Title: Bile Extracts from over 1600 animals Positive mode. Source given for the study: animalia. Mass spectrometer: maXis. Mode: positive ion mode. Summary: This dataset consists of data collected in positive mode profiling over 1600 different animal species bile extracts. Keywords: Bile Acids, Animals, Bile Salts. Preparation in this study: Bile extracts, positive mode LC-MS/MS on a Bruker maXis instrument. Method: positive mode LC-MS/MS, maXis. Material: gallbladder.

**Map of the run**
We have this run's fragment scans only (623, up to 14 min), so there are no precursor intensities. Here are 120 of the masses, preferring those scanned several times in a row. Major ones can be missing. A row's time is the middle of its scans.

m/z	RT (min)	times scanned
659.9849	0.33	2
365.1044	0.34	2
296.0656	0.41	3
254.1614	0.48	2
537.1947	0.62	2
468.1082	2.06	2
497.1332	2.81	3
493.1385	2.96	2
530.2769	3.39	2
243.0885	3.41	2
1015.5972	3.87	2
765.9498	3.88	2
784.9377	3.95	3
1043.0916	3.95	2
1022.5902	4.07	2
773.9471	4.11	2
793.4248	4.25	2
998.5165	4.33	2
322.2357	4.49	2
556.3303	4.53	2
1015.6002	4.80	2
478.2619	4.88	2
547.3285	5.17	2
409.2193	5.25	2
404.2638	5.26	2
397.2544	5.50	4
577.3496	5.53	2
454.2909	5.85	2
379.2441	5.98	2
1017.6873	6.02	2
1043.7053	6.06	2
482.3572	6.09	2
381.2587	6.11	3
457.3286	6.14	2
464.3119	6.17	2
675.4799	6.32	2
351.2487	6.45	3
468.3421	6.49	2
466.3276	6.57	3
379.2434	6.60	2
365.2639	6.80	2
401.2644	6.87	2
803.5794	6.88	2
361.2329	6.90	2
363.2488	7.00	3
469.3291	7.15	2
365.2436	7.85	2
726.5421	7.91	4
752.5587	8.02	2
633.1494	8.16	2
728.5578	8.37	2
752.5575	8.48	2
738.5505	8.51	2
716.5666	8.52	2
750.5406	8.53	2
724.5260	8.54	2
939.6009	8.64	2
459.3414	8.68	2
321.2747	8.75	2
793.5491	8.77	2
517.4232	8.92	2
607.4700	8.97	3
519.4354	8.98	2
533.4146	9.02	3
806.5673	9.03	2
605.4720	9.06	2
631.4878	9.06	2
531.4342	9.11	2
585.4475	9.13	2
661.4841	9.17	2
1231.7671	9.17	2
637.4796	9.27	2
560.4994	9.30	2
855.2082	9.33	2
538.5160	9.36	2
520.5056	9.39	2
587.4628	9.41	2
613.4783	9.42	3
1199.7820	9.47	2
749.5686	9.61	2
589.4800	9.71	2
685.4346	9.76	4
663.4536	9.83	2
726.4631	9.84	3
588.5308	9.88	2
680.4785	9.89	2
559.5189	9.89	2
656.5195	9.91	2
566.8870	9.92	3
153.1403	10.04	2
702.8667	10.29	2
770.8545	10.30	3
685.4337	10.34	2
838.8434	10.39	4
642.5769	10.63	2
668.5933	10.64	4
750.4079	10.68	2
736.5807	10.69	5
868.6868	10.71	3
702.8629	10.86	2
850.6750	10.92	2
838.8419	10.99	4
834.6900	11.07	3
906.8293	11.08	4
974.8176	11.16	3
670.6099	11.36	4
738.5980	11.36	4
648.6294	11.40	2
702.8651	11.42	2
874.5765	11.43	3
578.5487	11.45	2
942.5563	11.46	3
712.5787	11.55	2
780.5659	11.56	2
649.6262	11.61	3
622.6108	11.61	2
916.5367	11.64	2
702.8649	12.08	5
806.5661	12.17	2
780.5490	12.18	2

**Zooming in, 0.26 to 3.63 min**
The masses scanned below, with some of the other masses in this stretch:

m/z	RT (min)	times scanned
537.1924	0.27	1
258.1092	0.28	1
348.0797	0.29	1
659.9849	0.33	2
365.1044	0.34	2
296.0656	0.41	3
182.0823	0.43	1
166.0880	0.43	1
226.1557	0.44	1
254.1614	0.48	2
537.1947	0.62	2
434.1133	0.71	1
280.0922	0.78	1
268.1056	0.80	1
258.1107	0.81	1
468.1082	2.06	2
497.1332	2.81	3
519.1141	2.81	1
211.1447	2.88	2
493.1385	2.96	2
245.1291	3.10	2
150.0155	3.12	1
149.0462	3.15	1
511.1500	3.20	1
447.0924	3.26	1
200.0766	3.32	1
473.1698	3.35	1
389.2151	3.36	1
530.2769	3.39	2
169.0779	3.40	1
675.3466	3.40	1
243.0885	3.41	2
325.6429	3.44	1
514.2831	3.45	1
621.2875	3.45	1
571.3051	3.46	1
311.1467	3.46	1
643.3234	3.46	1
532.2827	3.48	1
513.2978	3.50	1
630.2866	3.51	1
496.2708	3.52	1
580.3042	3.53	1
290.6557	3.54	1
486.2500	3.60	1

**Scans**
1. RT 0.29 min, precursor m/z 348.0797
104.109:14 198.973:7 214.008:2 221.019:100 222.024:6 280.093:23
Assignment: Best formula C16H14FN3O3S as [M+H]+; not identified further.

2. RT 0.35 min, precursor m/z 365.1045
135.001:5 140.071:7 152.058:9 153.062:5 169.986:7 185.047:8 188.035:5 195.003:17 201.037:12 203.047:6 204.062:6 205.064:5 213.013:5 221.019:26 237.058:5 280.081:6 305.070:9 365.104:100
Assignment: Comes out with scan 1, and the two masses fit one molecule, C16H14FN3O3S, as [M+H]+ there and [M+NH4]+ here. Going by this scan only: Ion formula C12H22NaO11+; adduct and structure open. A better scan would help confirm this.

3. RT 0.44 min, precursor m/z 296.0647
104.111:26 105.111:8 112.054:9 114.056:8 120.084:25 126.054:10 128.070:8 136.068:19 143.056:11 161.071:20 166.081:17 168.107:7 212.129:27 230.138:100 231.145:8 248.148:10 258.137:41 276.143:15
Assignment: Best ion formula, uncertain: C8H20KNO6P+. A better scan would help confirm this. Much of the strong signal is not assigned to this ion.

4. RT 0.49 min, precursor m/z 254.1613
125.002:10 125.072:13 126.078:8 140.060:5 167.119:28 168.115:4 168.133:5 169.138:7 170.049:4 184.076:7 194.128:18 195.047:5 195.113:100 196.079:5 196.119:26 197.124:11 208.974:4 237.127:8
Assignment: [M+H]+ of C11H19N5O2; a weak lead is Verpacamide A, NC(N)=NCCCC1NC(=O)C2CCCN2C1=O or something close to it. (p = 0.67). Likely class: Carboxylic acids and derivatives.
Peak assignments: 196.119 = C8H14N5O+ (loss of C3H6O); 195.113 = C10H15N2O2+ (loss of CH5N3); 194.128 = C10H16N3O+ (loss of CH4N2O); 168.115 = C8H14N3O+ (loss of C3H6N2O); 167.119 = C9H15N2O+ (loss of C2H5N3O); 125.072 = C6H9N2O+

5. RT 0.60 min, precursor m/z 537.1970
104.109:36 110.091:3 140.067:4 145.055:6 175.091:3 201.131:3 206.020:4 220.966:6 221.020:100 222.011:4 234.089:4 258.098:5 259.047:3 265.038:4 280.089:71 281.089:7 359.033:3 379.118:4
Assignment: Ion formula C16H40N2NaO12P2+; adduct and structure open. (p = 0.97) Likely class: Glycerophospholipids.

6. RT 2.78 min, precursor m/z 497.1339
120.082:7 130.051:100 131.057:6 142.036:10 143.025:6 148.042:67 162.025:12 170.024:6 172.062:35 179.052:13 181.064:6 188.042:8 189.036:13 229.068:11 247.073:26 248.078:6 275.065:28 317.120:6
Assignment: Likely formula C20H24N4O9S ([M+H]+, ion C20H25N4O9S+). (p = 0.77). Likely class: Carboxylic acids and derivatives.
Ranked candidates for C20H24N4O9S [M+H]+: CC(=O)NC(CCC(=O)NC(CSC(=O)c1ccccc1NC=O)C(=O)NCC(=O)O)C(=O)O (in silico) 10%; not listed 90%
Peak assignments: 317.120 = C18H21O3S+; 188.042 = C3H10NO8+; 181.064 = C5H13N2O3S+; 172.062 = C7H10NO4+; 142.036 = C2H8NO6+; 130.051 = C5H8NO3+; 120.082 = C8H10N+

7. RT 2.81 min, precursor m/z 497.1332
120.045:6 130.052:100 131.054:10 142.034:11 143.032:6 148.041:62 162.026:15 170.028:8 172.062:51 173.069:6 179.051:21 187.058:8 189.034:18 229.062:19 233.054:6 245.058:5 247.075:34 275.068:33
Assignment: Likely formula C20H24N4O9S ([M+H]+, ion C20H25N4O9S+). (p = 0.80). Likely class: Carboxylic acids and derivatives.
Ranked candidates for C20H24N4O9S [M+H]+: CC(=O)NC(CCC(=O)NC(CSC(=O)c1ccccc1NC=O)C(=O)NCC(=O)O)C(=O)O (in silico) 10%; not listed 90%
Peak assignments: 179.051 = C13H7O+; 172.062 = C7H10NO4+; 142.034 = C6H8NOS+; 130.052 = C5H8NO3+; 120.045 = C7H6NO+

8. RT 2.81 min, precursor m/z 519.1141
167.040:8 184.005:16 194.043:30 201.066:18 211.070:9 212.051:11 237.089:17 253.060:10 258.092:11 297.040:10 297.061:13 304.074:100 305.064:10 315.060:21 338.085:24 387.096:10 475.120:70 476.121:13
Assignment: Comes out with scan 6, and together they fit one molecule, C20H24N4O9S, as [M+H]+ there and [M+Na]+ here. So this ion is probably C20H24N4NaO9S+.
Peak assignments: 211.070 = C7H12N2NaO4+; 194.043 = C7H9NNaO4+; 167.040 = C6H7N4S+

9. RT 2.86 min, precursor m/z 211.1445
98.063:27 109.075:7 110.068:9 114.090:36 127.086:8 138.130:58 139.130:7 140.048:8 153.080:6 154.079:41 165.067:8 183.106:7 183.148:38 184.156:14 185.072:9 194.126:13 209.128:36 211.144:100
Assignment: Best ion formula, uncertain: C11H19N2O2+.

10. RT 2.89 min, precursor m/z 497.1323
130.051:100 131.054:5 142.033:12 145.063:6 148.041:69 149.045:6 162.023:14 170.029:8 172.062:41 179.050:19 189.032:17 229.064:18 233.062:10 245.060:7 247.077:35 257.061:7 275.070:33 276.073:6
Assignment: Likely formula C20H24N4O9S ([M+H]+, ion C20H25N4O9S+). (p = 0.80). Likely class: Carboxylic acids and derivatives.
Ranked candidates for C20H24N4O9S [M+H]+: CC(=O)NC(CCC(=O)NC(CSC(=O)c1ccccc1NC=O)C(=O)NCC(=O)O)C(=O)O (in silico) 10%; not listed 90%
Peak assignments: 172.062 = C7H10NO4+; 170.029 = C3H8NO7+; 162.023 = C5H8NO3S+; 142.033 = C6H8NOS+; 130.051 = C5H8NO3+

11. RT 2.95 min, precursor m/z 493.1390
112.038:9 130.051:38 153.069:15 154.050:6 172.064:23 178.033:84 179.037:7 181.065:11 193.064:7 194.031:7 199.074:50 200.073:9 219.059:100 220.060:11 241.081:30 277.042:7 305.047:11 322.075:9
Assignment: Likely formula C21H24N4O8S ([M+H]+, ion C21H25N4O8S+). (p = 0.84).
Ranked candidates for C21H24N4O8S [M+H]+: CC(=O)NC(CCC(=O)NC(CSc1cc(O)cc2cccnc12)C(=O)NCC(=O)O)C(=O)O (in silico) 20%; not listed 80%
Peak assignments: 322.075 = C15H16NO5S+; 194.031 = C5H8NO7+; 178.033 = C9H8NOS+; 154.050 = C7H8NO3+; 130.051 = C5H8NO3+

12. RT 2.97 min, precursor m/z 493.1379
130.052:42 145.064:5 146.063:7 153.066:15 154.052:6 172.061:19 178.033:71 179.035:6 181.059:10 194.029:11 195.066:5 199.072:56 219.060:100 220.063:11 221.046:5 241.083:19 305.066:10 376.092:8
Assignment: Likely formula C21H24N4O8S ([M+H]+, ion C21H25N4O8S+). (p = 0.85). Likely class: Carboxylic acids and derivatives.
Ranked candidates for C21H24N4O8S [M+H]+: CC(=O)NC(CCC(=O)NC(CSc1cc(O)cc2cccnc12)C(=O)NCC(=O)O)C(=O)O (in silico) 20%; not listed 80%
Peak assignments: 376.092 = C20H14N3O5+; 241.083 = C10H13N2O5+; 199.072 = C8H11N2O4+; 178.033 = C9H8NOS+; 172.061 = C7H10NO4+; 153.066 = C7H9N2O2+; 146.063 = C6H12NOS+

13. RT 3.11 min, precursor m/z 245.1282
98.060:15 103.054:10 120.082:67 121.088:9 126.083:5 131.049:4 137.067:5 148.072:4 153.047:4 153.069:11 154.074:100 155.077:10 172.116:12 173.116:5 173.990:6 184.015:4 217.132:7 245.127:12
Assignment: Ion formula C14H17N2O2+; adduct and structure open. (p = 1.00). Likely class: Carboxylic acids and derivatives.
Peak assignments: 245.127 = C14H17N2O2+ precursor; 153.069 = C12H9+ (loss of C2H8N2O2); 131.049 = C9H7O+; 120.082 = C8H10N+; 103.054 = C8H7+; 98.060 = C5H8NO+

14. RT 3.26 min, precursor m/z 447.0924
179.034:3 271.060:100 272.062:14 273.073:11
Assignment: Likely formula C21H18O11 ([M+H]+, ion C21H19O11+). (p = 0.98). Likely class: Isoflavonoids.
Ranked candidates for C21H18O11 [M+H]+: O=C(O)C1OC(Oc2cc(O)c3c(=O)c(-c4ccc(O)cc4)coc3c2)C(O)C(O)C1O 16%; not listed 84%
Peak assignments: 271.060 = C15H11O5+

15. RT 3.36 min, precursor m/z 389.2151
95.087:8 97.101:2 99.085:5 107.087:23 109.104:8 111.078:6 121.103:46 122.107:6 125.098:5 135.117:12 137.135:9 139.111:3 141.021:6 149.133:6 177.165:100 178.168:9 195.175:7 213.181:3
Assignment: Ion formula C19H33O8+; adduct and structure open. (p = 1.00).
Peak assignments: 195.175 = C13H23O+; 177.165 = C13H21+; 149.133 = C11H17+; 135.117 = C10H15+; 121.103 = C9H13+; 95.087 = C7H11+

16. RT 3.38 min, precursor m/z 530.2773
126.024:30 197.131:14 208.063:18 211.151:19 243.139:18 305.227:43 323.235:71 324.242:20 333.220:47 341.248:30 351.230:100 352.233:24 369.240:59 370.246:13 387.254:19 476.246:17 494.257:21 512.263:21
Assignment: Ion formula C26H44NO8S+; adduct and structure open. (p = 0.96). Likely class: Steroids and steroid derivatives.
Ranked candidates for C26H43NO8S [M+H]+: CC(C=CC(=O)NCCS(=O)(=O)O)C1CCC2C3C(O)C(O)C4CC(O)CCC4(C)C3CC(O)C12C 12%; CC(CCC(=O)NCCS(=O)(=O)O)C1CCC2C3C(OO)C=C4CC(O)CCC4(C)C3CC(O)C12C (in silico) 3%; not listed 85%
Peak assignments: 494.257 = C26H40NO6S+ (loss of 2 H2O); 476.246 = C26H38NO5S+ (loss of 3 H2O); 351.230 = C24H31O2+; 341.248 = C23H33O2+; 333.220 = C24H29O+; 305.227 = C23H29+; 243.139 = C16H19O2+; 211.151 = C13H23S+; 208.063 = C7H14NO4S+

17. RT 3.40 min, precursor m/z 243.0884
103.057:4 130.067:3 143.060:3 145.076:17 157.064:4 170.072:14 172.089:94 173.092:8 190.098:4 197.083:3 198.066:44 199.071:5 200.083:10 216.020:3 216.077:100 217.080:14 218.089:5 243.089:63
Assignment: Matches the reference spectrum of lumichrome. Formula C12H10N4O2, ion [M+H]+, structure Cc1cc2nc3[nH]c(=O)[nH]c(=O)c3nc2cc1C.
Peak assignments: 243.089 = C12H11N4O2+ precursor; 216.077 = C11H10N3O2+ (loss of HCN); 200.083 = C11H10N3O+ (loss of HNCO); 198.066 = C11H8N3O+ (loss of CH3NO); 197.083 = C11H9N4+ (loss of CH2O2); 172.089 = C10H10N3+ (loss of C2HNO2); 170.072 = C10H8N3+ (loss of C2H3NO2); 145.076 = C9H9N2+ (loss of C3H2N2O2)

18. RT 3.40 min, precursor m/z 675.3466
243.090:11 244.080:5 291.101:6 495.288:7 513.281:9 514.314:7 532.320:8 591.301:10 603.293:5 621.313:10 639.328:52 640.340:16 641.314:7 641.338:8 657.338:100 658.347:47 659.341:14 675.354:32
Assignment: Ranked ion formulas (unconfirmed): C35H51N2O11+, score 0.55. Top candidate: [M+H]+ of C35H50N2O11. If C35H51N2O11+: fragments: 657.338 C35H49N2O10+, 641.314 C34H45N2O10+, 639.328 C35H47N2O9+, 603.293 C31H43N2O10+, 513.281 C25H41N2O9+. Mass differences fit H2O to 657.338, 2 H2O to 639.328.

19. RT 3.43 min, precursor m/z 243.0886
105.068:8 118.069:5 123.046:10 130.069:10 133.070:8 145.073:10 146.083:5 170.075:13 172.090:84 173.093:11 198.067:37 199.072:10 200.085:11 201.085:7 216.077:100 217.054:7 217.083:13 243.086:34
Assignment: [M+H]+ of C12H10N4O2, probably lumichrome, Cc1cc2nc3[nH]c(=O)[nH]c(=O)c3nc2cc1C.

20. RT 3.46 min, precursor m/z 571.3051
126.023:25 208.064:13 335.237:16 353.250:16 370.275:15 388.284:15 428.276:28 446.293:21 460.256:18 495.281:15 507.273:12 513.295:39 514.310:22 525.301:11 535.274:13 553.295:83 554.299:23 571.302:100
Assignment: Mass differences fit H2O to 553.295, CH2O2 to 525.301.

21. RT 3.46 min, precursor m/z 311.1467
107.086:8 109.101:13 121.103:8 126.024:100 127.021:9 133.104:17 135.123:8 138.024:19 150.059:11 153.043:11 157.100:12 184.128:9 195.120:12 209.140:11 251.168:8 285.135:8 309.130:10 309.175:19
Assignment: Small ions: 109.101 C8H13+, 107.086 C8H11+.

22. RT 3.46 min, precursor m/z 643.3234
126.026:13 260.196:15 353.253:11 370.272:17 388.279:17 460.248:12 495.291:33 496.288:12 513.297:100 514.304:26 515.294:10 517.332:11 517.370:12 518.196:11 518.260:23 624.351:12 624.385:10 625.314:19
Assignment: Mass differences fit H2O to 625.314.

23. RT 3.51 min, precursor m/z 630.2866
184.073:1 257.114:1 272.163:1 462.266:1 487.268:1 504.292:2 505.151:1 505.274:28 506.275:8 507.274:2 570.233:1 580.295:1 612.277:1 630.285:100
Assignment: Ranked ion formulas (unconfirmed): C40H40NO6+, score 0.16.

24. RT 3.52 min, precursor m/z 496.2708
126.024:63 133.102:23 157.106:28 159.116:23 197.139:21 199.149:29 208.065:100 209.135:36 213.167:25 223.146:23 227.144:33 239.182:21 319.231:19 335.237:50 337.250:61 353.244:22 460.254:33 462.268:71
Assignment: Ion formula C26H42NO6S+; adduct and structure open. (p = 1.00).
Peak assignments: 460.254 = C26H38NO4S+ (loss of 2 H2O); 335.237 = C24H31O+; 319.231 = C17H35O3S+; 227.144 = C16H19O+; 213.167 = C13H25S+; 209.135 = C13H21S+; 208.065 = C7H14NO4S+; 199.149 = C15H19+; 157.106 = C9H17S+; 133.102 = C10H13+; 126.024 = C2H8NO3S+

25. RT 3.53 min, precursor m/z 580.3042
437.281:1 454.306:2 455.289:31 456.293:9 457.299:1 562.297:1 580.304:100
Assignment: Ranked ion formulas (unconfirmed): C30H47NO8P+, score 0.79. Top candidate: [M+H]+ of C30H46NO8P. If C30H47NO8P+: peaks explained: 562.297 C30H45NO7P+, 457.299 C28H41O5+, 437.281 C25H42O4P+.

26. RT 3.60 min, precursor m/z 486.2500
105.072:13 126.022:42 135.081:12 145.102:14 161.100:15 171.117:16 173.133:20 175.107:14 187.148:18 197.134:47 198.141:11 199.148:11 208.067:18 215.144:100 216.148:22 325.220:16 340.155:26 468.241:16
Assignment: Best ion formula, uncertain: C24H40NO7S+. (p = 0.54).
Peak assignments: 468.241 = C24H38NO6S+ (loss of H2O); 215.144 = C15H19O+; 199.148 = C15H19+; 197.134 = C15H17+; 187.148 = C14H19+; 173.133 = C13H17+; 171.117 = C13H15+; 161.100 = C8H17OS+; 145.102 = C11H13+; 135.081 = C9H11O+; 126.022 = C2H8NO3S+

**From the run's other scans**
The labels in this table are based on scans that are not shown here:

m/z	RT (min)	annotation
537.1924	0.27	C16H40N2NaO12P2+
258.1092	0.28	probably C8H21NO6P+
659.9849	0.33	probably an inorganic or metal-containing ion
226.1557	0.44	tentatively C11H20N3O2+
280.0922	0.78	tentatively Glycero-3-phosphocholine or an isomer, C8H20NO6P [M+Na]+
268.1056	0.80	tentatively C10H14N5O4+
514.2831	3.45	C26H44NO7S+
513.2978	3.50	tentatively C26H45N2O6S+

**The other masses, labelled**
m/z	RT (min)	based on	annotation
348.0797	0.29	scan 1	probably C16H14FN3O3S [M+H]+
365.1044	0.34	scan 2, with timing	probably C12H22NaO11+, though it may just be [M+NH4]+ of the molecule that gives 348.0797 (C16H14FN3O3S)
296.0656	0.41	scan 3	tentatively C8H20KNO6P+ (the spectrum may be mixed)
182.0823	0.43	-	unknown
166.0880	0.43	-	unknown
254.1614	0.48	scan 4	tentatively Verpacamide A or an isomer, C11H19N5O2 [M+H]+
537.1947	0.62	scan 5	C16H40N2NaO12P2+
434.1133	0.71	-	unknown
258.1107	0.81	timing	probably [M+H]+ of the molecule that gives 280.0922 (tentatively Glycero-3-phosphocholine or an isomer)
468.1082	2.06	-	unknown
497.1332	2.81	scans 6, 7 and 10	probably C20H24N4O9S [M+H]+
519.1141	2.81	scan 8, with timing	probably [M+Na]+ of the molecule that gives 497.1332 (C20H24N4O9S)
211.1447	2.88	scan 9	tentatively C11H19N2O2+
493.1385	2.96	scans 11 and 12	probably C21H24N4O8S [M+H]+
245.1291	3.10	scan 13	C14H17N2O2+
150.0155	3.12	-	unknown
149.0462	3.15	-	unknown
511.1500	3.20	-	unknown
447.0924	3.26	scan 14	probably C21H18O11 [M+H]+
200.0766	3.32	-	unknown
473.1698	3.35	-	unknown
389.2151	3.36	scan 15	C19H33O8+
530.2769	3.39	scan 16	C26H44NO8S+
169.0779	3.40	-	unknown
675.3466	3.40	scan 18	unknown
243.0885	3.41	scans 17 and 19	putatively lumichrome, C12H10N4O2 [M+H]+
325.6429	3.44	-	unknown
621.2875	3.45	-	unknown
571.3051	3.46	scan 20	unknown
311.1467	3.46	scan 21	unknown
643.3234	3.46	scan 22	unknown
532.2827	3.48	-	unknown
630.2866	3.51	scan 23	unknown
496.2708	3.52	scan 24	C26H42NO6S+
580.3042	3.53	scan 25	unknown
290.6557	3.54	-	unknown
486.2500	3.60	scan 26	tentatively C24H40NO7S+

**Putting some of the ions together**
- At 0.78 min, 2 masses probably come from one molecule, tentatively Glycero-3-phosphocholine or an isomer (C8H20NO6P): 280.0922 [M+Na]+ and 258.1107 [M+H]+.
- At 2.81 min, 2 masses probably come from one molecule, C20H24N4O9S: 497.1332 [M+H]+ and 519.1141 [M+Na]+.